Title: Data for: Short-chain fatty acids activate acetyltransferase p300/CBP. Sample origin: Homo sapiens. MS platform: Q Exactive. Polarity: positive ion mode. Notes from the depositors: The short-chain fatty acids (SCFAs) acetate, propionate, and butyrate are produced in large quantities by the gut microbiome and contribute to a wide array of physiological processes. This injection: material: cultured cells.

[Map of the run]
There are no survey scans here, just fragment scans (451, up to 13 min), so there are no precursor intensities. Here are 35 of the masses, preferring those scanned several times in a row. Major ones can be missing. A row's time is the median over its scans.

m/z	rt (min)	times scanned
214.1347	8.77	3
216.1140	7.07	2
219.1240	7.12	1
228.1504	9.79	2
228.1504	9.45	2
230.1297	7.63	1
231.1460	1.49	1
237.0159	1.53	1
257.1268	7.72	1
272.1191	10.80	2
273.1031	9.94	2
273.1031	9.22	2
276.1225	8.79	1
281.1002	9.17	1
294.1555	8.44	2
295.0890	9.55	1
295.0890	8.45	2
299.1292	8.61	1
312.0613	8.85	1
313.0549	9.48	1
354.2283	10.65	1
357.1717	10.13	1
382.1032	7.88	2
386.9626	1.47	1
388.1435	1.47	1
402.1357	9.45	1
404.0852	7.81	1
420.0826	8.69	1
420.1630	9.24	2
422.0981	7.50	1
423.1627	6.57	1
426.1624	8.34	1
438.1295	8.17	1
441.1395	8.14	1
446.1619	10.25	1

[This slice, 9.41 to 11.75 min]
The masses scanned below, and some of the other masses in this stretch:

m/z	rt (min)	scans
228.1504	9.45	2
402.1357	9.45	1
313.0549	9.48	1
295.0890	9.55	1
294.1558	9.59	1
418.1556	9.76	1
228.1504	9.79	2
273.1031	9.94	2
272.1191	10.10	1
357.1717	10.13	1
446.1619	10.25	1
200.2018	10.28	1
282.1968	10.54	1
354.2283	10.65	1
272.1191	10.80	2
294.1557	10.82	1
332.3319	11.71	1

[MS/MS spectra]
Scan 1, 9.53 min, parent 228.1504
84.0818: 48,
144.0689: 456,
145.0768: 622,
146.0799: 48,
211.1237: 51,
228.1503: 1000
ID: C14H18N3+; most likely C14H17N3 as [M+H]+. No structure assigned.
Peak formulas, by exact mass:
  84.0818 C5H10N+
  144.0689 C9H8N2+•
  145.0768 C9H9N2+ (C5H9N lost)
  211.1237 C14H15N2+ (NH3 lost)
  228.1503 C14H18N3+ (precursor)

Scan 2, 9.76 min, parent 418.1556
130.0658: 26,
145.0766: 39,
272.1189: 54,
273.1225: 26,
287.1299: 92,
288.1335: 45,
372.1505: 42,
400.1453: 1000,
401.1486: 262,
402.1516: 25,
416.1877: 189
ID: Ion C17H18F2N9O2+; neutral C17H17F2N9O2, RDBE 13; structure open.
Peak formulas, by exact mass:
  372.1505 C16H16F2N9+ (CH2O2 lost)
  400.1453 C17H16F2N9O+ (H2O lost)

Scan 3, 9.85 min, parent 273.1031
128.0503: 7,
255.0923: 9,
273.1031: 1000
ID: C18H13N2O+; most likely C18H12N2O as [M+H]+. No structure assigned.
Ranked candidates for C18H12N2O [M+H]+:
  0.14 C#Cc1ccccc1NC(=O)c1ccc2ccccc2n1 (in silico)
  0.86 none of these
Peak formulas, by exact mass:
  128.0503 C9H6N+
  255.0923 C18H11N2+ (H2O lost)
  273.1031 C18H13N2O+ (precursor)

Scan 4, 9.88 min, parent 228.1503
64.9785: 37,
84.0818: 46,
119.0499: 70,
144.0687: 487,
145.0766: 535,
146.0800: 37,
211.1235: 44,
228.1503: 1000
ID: C14H18N3+; most likely C14H17N3 as [M+H]+. No structure assigned.
Peak formulas, by exact mass:
  84.0818 C5H10N+
  144.0687 C9H8N2+•
  145.0766 C9H9N2+ (C5H9N lost)
  211.1235 C14H15N2+ (NH3 lost)
  228.1503 C14H18N3+ (precursor)

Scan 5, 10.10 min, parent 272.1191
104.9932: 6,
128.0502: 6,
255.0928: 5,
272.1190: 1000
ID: Composition C18H14N3+; not identified further.
Peak formulas, by exact mass:
  128.0502 C9H6N+
  255.0928 C18H11N2+ (NH3 lost)
  272.1190 C18H14N3+ (precursor)

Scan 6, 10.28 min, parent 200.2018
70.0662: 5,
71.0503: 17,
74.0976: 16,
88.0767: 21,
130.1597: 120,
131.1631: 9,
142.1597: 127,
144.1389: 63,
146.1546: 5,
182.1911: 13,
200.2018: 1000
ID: C12H26NO+; most likely C12H25NO as [M+H]+. No structure assigned.
Ranked candidates for C12H25NO [M+H]+:
  0.17 N,N-dibutylbutanamide, CCCCN(CCCC)C(=O)CCC
  0.07 4-(dibutylamino)butanal, CCCCN(CCCC)CCCC=O
  0.76 none of these
Peak formulas, by exact mass:
  70.0662 C4H8N+
  71.0503 C4H7O+
  74.0976 C4H12N+
  88.0767 C4H10NO+
  130.1597 C8H20N+ (C4H6O lost)
  142.1597 C9H20N+ (C3H6O lost)
  144.1389 C8H18NO+ (C4H8 lost)
  146.1546 C8H20NO+ (C4H6 lost)
  182.1911 C12H24N+ (H2O lost)
  200.2018 C12H26NO+ (precursor)

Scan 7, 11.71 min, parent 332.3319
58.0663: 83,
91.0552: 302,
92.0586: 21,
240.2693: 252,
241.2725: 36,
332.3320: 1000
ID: [M]+ of C23H42N: Benzyl-dimethyl-tetradecylammonium, CCCCCCCCCCCCCC[N+](C)(C)Cc1ccccc1, or an isomer much like it.
Peak formulas, by exact mass:
  58.0663 C3H8N+
  91.0552 C7H7+
  240.2693 C16H34N+ (C7H8 lost)
  332.3320 C23H42N+ (precursor)

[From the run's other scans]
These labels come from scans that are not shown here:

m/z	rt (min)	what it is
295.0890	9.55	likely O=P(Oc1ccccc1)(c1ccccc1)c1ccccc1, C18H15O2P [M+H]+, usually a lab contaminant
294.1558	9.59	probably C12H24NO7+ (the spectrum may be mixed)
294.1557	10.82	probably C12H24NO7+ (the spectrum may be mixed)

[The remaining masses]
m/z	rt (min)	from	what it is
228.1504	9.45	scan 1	probably C14H17N3 [M+H]+
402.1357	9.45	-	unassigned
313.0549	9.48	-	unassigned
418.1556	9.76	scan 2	C17H18F2N9O2+
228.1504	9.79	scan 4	probably C14H17N3 [M+H]+
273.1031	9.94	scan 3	probably C18H12N2O [M+H]+
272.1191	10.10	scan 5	C18H14N3+
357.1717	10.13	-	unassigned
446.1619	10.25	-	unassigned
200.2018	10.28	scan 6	probably C12H25NO [M+H]+
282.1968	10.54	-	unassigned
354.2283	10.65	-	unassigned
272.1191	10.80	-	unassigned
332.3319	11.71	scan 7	Benzyl-dimethyl-tetradecylammonium or an isomer, C23H42N [M]+, usually a lab contaminant